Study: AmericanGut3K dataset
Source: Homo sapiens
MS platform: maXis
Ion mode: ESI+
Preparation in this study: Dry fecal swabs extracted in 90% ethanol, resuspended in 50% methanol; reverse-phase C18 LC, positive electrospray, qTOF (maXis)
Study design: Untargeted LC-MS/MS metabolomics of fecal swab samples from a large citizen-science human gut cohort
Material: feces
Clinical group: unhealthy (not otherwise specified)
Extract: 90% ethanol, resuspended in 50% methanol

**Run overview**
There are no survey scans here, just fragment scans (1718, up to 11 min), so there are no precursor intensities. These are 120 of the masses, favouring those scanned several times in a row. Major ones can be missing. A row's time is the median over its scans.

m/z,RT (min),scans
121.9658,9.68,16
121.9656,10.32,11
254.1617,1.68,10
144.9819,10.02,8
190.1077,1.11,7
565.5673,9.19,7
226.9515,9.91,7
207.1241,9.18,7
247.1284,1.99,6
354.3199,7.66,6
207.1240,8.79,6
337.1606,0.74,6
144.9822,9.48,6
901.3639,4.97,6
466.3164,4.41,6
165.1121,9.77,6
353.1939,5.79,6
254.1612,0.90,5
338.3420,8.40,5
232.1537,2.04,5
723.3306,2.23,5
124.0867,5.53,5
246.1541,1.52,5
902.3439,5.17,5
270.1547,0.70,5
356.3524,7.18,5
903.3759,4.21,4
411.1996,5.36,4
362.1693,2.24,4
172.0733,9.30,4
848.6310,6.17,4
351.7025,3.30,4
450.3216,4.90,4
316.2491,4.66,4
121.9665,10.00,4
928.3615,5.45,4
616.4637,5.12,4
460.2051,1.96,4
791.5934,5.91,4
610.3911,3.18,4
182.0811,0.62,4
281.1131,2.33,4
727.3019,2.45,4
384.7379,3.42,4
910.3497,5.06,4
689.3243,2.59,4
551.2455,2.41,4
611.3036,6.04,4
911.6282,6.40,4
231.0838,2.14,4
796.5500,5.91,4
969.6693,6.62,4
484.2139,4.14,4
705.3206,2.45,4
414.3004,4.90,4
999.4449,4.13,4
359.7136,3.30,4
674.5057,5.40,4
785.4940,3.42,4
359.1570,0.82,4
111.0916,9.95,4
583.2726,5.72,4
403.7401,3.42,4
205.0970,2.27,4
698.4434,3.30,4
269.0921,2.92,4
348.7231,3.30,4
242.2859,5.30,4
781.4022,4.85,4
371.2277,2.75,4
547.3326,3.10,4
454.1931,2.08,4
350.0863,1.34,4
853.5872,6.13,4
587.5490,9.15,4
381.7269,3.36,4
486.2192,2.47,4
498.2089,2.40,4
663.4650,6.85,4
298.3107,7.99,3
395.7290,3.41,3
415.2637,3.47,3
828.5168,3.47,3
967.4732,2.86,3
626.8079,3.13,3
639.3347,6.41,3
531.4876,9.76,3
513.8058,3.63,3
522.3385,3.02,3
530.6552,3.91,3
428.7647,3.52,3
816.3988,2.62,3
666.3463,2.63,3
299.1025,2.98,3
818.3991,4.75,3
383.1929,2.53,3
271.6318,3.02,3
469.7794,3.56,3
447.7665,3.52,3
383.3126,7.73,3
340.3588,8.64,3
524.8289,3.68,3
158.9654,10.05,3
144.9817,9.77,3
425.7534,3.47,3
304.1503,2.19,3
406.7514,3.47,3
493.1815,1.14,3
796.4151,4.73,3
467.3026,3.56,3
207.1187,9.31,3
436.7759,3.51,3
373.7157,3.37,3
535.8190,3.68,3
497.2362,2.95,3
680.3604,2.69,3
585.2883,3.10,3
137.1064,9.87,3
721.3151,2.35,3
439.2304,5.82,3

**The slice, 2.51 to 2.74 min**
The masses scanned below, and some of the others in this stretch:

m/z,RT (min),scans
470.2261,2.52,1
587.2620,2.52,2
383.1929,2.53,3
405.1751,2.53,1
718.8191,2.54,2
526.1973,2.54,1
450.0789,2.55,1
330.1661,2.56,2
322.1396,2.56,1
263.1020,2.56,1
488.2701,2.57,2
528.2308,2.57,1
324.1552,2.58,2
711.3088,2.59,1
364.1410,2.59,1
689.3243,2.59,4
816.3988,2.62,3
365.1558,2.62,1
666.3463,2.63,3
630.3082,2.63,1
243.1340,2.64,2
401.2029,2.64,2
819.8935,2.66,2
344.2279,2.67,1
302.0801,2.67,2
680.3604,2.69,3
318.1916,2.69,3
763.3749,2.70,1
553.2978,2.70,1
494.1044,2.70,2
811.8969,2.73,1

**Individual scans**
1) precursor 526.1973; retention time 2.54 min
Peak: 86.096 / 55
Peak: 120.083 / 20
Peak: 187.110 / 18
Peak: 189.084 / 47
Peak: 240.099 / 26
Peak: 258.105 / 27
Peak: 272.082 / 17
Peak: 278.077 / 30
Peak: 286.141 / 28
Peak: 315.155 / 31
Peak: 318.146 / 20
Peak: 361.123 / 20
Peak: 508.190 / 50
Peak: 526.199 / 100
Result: By mass alone: 86.096 C5H12N+. Commonly read as 86.096 (leucine or isoleucine immonium), though other structures fit. Formula: undetermined. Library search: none.

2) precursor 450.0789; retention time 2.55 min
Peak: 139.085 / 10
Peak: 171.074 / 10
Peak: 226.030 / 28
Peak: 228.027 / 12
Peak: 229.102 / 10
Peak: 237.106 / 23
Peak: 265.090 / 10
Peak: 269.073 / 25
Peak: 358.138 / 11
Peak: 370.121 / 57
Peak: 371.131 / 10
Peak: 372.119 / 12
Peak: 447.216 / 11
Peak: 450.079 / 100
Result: Ion C19H20N3O6S2+, likely [M+H]+ of C19H19N3O6S2; structure open. This scan alone may not settle the call. (p = 0.71).
Fragment ions:
  m/z 226.030 C5H12N3O3S2+
  m/z 269.073 C15H13N2OS+
  m/z 358.138 C18H20N3O5+ (COS2 lost)
  m/z 370.121 C19H20N3O3S+ (SO3 lost)
  m/z 372.119 C18H18N3O6+ (CH2S2 lost)
  m/z 450.079 C19H20N3O6S2+ precursor

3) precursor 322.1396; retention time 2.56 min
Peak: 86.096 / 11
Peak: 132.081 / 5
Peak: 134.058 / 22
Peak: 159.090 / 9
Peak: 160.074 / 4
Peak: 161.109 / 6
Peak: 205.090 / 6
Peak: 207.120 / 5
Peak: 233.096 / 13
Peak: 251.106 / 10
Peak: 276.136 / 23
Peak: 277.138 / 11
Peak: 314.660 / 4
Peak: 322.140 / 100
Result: By mass alone: 86.096 C5H12N+. Commonly read as 86.096 (leucine or isoleucine immonium), though other structures fit. Formula: undetermined. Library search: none.

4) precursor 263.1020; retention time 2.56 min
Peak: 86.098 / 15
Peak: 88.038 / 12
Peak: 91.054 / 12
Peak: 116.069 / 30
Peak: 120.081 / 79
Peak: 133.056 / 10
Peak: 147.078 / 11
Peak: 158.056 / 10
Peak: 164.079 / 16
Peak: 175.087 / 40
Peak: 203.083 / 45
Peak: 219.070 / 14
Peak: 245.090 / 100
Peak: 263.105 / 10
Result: Ion formula C13H15N2O4+; adduct and structure open. This scan alone may not settle the call.

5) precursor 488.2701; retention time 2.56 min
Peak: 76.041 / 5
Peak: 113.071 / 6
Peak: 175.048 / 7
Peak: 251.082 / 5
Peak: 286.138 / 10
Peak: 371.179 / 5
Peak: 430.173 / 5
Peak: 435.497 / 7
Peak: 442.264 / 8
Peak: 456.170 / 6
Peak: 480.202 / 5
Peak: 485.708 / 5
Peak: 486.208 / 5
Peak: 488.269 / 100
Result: Best ion formula, uncertain: C20H42NO12+. Another ion of the same compound would help confirm this.

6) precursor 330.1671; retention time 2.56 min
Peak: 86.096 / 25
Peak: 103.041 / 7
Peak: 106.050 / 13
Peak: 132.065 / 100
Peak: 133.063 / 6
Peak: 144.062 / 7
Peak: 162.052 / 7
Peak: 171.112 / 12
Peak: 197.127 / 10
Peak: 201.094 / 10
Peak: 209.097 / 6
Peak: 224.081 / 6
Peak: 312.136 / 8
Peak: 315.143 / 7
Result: By mass alone: 171.112 C8H15N2O2+, 132.065 C5H10NO3+, 106.050 C3H8NO3+, 86.096 C5H12N+. Commonly read as 86.096 (leucine or isoleucine immonium), though other structures fit. Formula: undetermined. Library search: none.

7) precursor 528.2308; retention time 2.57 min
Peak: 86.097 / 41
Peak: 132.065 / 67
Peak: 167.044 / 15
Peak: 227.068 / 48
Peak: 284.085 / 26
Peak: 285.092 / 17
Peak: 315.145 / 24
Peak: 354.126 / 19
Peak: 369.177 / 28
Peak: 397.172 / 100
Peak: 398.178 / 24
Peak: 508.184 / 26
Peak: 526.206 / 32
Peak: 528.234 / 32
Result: By mass alone: 132.065 C5H10NO3+. Formula candidates: C20H39N3O11P+ 0.11. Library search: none.

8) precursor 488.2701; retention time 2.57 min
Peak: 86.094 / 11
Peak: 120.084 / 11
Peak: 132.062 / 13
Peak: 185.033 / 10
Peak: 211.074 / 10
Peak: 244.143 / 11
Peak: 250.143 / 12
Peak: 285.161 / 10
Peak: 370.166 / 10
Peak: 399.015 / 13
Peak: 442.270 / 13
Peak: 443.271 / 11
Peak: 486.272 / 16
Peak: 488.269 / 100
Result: Best ion formula, uncertain: C20H42NO12+. Another ion of the same compound would help confirm this.

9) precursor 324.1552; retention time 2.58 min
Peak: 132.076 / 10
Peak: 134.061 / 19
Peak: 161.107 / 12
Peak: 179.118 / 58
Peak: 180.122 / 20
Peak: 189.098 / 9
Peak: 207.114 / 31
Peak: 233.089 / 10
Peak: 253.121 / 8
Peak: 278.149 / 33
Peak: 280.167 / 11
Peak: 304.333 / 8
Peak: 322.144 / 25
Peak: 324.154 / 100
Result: Precursor loses CH2O2 to 278.149. By mass alone: 161.107 C10H13N2+. Formula: undetermined. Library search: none.

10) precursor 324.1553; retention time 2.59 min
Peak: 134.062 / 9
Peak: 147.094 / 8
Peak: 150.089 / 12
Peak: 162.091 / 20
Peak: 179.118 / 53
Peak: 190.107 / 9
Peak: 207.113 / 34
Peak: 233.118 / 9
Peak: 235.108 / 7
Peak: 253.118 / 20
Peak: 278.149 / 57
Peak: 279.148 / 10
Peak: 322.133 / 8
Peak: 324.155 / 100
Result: Precursor loses CH2O2 to 278.149. Formula: undetermined. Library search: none.

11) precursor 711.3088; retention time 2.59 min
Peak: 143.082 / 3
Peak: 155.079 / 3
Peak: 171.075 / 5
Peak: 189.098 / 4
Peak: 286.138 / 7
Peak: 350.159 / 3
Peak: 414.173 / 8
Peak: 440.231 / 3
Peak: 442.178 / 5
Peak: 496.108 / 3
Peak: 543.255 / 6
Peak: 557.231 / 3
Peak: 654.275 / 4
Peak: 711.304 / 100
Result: By mass alone: 171.075 C7H11N2O3+. Formula: undetermined. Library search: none.

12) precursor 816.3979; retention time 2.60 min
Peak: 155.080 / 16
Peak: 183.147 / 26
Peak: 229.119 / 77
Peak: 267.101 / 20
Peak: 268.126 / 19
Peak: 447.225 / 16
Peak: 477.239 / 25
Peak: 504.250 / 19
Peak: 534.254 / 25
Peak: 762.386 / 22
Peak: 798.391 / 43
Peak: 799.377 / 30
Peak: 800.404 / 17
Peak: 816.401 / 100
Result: Ion C35H58N7O15+, likely [M+H]+ of C35H57N7O15; structure open. This scan alone may not settle the call. (p = 0.71).
Fragment ions:
  m/z 155.080 C5H9N5O+•
  m/z 229.119 C11H13N6+
  m/z 267.101 C17H15O3+
  m/z 477.239 C16H37N4O12+
  m/z 504.250 C17H38N5O12+
  m/z 762.386 C32H56N7O14+ (C3H2O lost)
  m/z 816.401 C35H58N7O15+ precursor
Candidates for C35H57N7O15 [M+H]+, with the chance of each:
  O=C(CCC(C(=O)O)N1CCN(C(CCC(=O)NCC(O)CO)C(=O)O)Cc2cccc(n2)CN(C(CCC(=O)NCC(O)CO)C(=O)O)CC1)NCC(O)CO 0.29
  not listed 0.71

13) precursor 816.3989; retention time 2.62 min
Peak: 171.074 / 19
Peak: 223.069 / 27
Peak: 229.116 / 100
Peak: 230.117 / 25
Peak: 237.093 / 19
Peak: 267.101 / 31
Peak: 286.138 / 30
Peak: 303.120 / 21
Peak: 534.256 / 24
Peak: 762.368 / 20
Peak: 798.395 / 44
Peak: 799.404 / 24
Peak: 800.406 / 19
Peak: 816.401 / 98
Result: Ion C35H58N7O15+, likely [M+H]+ of C35H57N7O15; structure open. (p = 0.76). Class: Carboxylic acids and derivatives.
Fragment ions:
  m/z 171.074 C5H9N5O2+•
  m/z 229.116 C8H15N5O3+•
  m/z 267.101 C17H15O3+
  m/z 303.120 C13H15N6O3+
  m/z 762.368 C35H52N7O12+ (3 H2O lost)
  m/z 816.401 C35H58N7O15+ precursor
Candidates for C35H57N7O15 [M+H]+, with the chance of each:
  O=C(CCC(C(=O)O)N1CCN(C(CCC(=O)NCC(O)CO)C(=O)O)Cc2cccc(n2)CN(C(CCC(=O)NCC(O)CO)C(=O)O)CC1)NCC(O)CO 0.46
  O=C(CCC(C(=O)O)N1CCN(C(CCC(=O)NC(CO)CO)C(=O)O)Cc2cccc(n2)CN(C(CCC(=O)NC(CO)CO)C(=O)O)CC1)NC(CO)CO 0.04
  not listed 0.50

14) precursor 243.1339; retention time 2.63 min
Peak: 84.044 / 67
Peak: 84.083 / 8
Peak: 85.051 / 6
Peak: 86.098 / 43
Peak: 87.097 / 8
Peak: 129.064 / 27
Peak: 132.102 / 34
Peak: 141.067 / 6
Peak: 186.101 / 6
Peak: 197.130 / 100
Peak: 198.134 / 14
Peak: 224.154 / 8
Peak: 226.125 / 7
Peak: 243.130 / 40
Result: Ion formula C11H19N2O4+; adduct and structure open. This scan alone may not settle the call.

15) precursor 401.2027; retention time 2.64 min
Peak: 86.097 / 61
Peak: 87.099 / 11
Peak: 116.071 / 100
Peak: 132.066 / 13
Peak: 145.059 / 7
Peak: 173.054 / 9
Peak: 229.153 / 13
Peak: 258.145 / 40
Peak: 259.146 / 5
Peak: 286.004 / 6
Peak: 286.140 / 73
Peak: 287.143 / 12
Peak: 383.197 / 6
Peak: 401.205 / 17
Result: By mass alone: 132.066 C5H10NO3+, 116.071 C5H10NO2+, 86.097 C5H12N+. Commonly read as 86.097 (leucine or isoleucine immonium), though other structures fit. Formula candidates: C17H29N4O7+ 0.13. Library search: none.

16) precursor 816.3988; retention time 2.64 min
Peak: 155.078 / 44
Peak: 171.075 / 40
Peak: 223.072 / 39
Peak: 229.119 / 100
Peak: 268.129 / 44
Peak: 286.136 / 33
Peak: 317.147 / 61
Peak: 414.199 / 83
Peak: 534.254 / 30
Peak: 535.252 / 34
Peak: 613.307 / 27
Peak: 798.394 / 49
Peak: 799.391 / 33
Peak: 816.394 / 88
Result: Ion C35H58N7O15+, likely [M+H]+ of C35H57N7O15; structure open. This scan alone may not settle the call. (p = 0.71).
Fragment ions:
  m/z 171.075 C7H11N2O3+
  m/z 799.391 C35H57N7O14+•
  m/z 816.394 C35H58N7O15+ precursor
Candidates for C35H57N7O15 [M+H]+, with the chance of each:
  O=C(CCC(C(=O)O)N1CCN(C(CCC(=O)NCC(O)CO)C(=O)O)Cc2cccc(n2)CN(C(CCC(=O)NCC(O)CO)C(=O)O)CC1)NCC(O)CO 0.29
  not listed 0.71

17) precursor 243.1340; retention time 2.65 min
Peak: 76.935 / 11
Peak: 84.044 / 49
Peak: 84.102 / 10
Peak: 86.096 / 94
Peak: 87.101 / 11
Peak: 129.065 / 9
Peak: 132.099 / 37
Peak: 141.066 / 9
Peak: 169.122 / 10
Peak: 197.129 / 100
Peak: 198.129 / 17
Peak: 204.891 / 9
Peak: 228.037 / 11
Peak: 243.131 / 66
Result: Precursor loses CH2O2 to 197.129. Formula candidates: C11H19N2O4+ 0.86. If right, neutral C11H18N2O4, [M+H]+. Assuming C11H19N2O4+: fragments: 197.129 C10H17N2O2+, 169.122 C10H17O2+, 141.066 C6H9N2O2+, 129.065 C5H9N2O2+, 86.096 C5H12N+, 84.044 C4H6NO+. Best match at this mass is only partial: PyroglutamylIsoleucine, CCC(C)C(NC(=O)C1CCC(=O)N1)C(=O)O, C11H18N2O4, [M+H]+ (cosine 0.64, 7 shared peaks).

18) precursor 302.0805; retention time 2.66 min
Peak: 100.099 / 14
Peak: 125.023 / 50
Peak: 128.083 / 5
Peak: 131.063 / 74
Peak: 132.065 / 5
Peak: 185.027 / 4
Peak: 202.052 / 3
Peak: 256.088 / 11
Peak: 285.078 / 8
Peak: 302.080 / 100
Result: Likely CNC(=C[N+](=O)[O-])NCCSCc1ccc(C(=O)O)o1 (C11H15N3O5S, [M+H]+). (p = 0.75). Class: Furans.
Fragment ions:
  m/z 125.023 C6H5O3+
  m/z 131.063 C5H11N2S+
  m/z 185.027 C8H9O3S+
  m/z 202.052 C8H12NO3S+
  m/z 285.078 C11H15N3O4S+•
  m/z 302.080 C11H16N3O5S+ precursor
Candidates for C11H15N3O5S [M+H]+, with the chance of each:
  CNC(=C[N+](=O)[O-])NCCSCc1ccc(C(=O)O)o1 0.75
  not listed 0.25

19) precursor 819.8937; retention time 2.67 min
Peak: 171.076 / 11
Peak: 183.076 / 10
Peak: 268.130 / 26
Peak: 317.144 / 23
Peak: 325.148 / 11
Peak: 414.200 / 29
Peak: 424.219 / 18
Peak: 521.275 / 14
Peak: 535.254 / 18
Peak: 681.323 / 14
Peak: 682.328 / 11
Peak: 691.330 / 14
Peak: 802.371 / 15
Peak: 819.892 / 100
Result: By mass alone: 171.076 C7H11N2O3+. Formula: undetermined. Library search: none.

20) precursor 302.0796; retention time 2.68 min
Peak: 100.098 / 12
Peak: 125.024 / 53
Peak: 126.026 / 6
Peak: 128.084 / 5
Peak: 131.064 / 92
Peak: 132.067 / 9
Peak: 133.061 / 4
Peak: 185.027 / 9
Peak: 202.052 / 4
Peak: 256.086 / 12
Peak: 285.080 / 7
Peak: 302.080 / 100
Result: Likely CNC(=C[N+](=O)[O-])NCCSCc1ccc(C(=O)O)o1 (C11H15N3O5S, [M+H]+). (p = 0.75). Class: Furans.
Fragment ions:
  m/z 125.024 C6H5O3+
  m/z 131.064 C5H11N2S+
  m/z 133.061 C4H9N2O3+
  m/z 185.027 C8H9O3S+
  m/z 202.052 C8H12NO3S+
  m/z 302.080 C11H16N3O5S+ precursor
Candidates for C11H15N3O5S [M+H]+, with the chance of each:
  CNC(=C[N+](=O)[O-])NCCSCc1ccc(C(=O)O)o1 0.75
  not listed 0.25

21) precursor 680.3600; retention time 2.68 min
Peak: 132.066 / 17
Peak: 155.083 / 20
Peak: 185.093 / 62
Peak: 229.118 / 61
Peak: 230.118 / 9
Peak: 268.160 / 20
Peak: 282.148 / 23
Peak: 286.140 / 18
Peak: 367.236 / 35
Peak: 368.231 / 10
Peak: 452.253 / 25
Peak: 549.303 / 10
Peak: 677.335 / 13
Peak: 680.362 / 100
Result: Ion C31H50N7O10+, likely [M+H]+ of C31H49N7O10; structure open. (p = 0.92). Class: Polypeptides. This scan alone may not settle the call.
Fragment ions:
  m/z 132.066 C5H10NO3+
  m/z 230.118 C14H16NO2+
  m/z 268.160 C8H22N5O5+
  m/z 282.148 C18H20NO2+
  m/z 367.236 C23H31N2O2+
  m/z 452.253 C26H34N3O4+
  m/z 680.362 C31H50N7O10+ precursor

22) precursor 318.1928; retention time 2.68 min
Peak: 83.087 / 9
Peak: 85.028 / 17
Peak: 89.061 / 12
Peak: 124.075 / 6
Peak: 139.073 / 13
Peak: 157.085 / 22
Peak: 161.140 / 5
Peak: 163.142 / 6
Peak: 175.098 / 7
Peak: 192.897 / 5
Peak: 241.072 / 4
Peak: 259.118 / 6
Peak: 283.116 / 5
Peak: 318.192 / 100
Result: Best ion formula, uncertain: C15H28NO6+. This scan alone may not settle the call.

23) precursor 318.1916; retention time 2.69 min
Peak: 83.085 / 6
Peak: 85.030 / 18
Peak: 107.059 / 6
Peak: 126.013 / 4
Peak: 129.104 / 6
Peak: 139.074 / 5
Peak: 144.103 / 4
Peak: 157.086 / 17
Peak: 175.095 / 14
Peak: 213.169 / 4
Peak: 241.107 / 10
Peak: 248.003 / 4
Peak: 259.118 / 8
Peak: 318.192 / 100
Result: Ion formula C15H28NO6+; adduct and structure open.

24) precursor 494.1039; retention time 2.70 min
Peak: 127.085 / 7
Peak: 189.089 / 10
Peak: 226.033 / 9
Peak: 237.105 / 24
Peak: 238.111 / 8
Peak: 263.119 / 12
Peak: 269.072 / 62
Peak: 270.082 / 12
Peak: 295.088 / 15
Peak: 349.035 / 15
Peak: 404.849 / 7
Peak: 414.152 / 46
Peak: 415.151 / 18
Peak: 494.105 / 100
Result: Best ion formula, uncertain: C21H24N3O7S2+. This scan alone may not settle the call. (p = 0.69).
Fragment ions:
  m/z 189.089 C10H11N3O+•
  m/z 226.033 C9H8NO6+
  m/z 237.105 C12H17N2OS+
  m/z 269.072 C12H15NO4S+•
  m/z 295.088 C17H15N2OS+
  m/z 349.035 C20H13O2S2+
  m/z 415.151 C21H23N2O7+ (HNS2 lost)
  m/z 494.105 C21H24N3O7S2+ precursor

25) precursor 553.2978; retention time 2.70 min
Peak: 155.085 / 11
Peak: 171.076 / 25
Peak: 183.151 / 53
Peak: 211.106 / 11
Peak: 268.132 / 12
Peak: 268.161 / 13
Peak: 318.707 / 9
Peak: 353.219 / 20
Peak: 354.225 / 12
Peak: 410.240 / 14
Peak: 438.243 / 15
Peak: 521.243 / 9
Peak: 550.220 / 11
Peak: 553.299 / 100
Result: Best ion formula, uncertain: C25H41N6O8+. Another ion of the same compound would help confirm this. (p = 0.71).
Fragment ions:
  m/z 155.085 C12H11+
  m/z 171.076 C7H11N2O3+
  m/z 211.106 C8H13N5O2+•
  m/z 268.132 C17H18NO2+
  m/z 268.161 C8H22N5O5+
  m/z 410.240 C19H32N5O5+
  m/z 553.299 C25H41N6O8+ precursor

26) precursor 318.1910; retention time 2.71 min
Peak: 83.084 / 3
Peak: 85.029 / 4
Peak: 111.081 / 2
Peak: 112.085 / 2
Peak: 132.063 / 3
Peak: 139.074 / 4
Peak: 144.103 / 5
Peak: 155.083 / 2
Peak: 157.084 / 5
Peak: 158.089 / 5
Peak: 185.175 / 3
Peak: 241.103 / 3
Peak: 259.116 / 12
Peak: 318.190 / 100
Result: Ion C15H28NO6+, likely [M+H]+ of C15H27NO6; structure open.

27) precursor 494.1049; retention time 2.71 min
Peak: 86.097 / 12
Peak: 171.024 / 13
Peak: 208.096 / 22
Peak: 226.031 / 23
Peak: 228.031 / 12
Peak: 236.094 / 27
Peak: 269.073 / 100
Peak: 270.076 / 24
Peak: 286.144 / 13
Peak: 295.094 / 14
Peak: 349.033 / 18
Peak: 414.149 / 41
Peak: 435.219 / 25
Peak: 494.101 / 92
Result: Ion C21H24N3O7S2+, likely [M+H]+ of C21H23N3O7S2; structure open. This scan alone may not settle the call. (p = 0.75).
Fragment ions:
  m/z 208.096 C11H14NO3+
  m/z 269.073 C15H13N2OS+
  m/z 286.144 C17H20NO3+
  m/z 414.149 C21H24N3O4S+ (SO3 lost)
  m/z 494.101 C21H24N3O7S2+ precursor

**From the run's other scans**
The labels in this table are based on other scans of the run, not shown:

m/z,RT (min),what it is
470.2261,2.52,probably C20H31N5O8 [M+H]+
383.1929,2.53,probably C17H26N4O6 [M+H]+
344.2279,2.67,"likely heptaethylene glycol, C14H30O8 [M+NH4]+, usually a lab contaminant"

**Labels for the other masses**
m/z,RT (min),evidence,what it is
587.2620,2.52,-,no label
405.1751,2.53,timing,probably [M+Na]+ of the molecule that gives 383.1929 (C17H26N4O6)
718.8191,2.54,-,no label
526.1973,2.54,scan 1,no label
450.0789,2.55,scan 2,probably C19H19N3O6S2 [M+H]+
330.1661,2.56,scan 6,no label
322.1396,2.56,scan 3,no label
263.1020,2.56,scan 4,probably C13H15N2O4+
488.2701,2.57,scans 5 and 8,tentatively C20H42NO12+
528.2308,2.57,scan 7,no label
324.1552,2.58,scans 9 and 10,no label
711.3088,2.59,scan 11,no label
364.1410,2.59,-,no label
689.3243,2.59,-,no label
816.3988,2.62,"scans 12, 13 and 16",probably C35H57N7O15 [M+H]+
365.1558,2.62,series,"probably an ethoxylated polymer, one of a series with steps of C2H4O"
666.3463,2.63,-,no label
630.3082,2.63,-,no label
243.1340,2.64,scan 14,probably C11H19N2O4+
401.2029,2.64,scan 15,no label
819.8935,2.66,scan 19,no label
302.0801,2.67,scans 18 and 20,"likely CNC(=C[N+](=O)[O-])NCCSCc1ccc(C(=O)O)o1, C11H15N3O5S [M+H]+"
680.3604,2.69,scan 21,probably C31H49N7O10 [M+H]+
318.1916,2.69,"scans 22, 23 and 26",probably C15H27NO6 [M+H]+
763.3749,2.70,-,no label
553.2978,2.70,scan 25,tentatively C25H41N6O8+
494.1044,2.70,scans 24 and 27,probably C21H23N3O7S2 [M+H]+
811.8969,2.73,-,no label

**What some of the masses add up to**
- At 2.53 min, 2 masses probably come from one molecule, C17H26N4O6: 383.1929 [M+H]+ and 405.1751 [M+Na]+.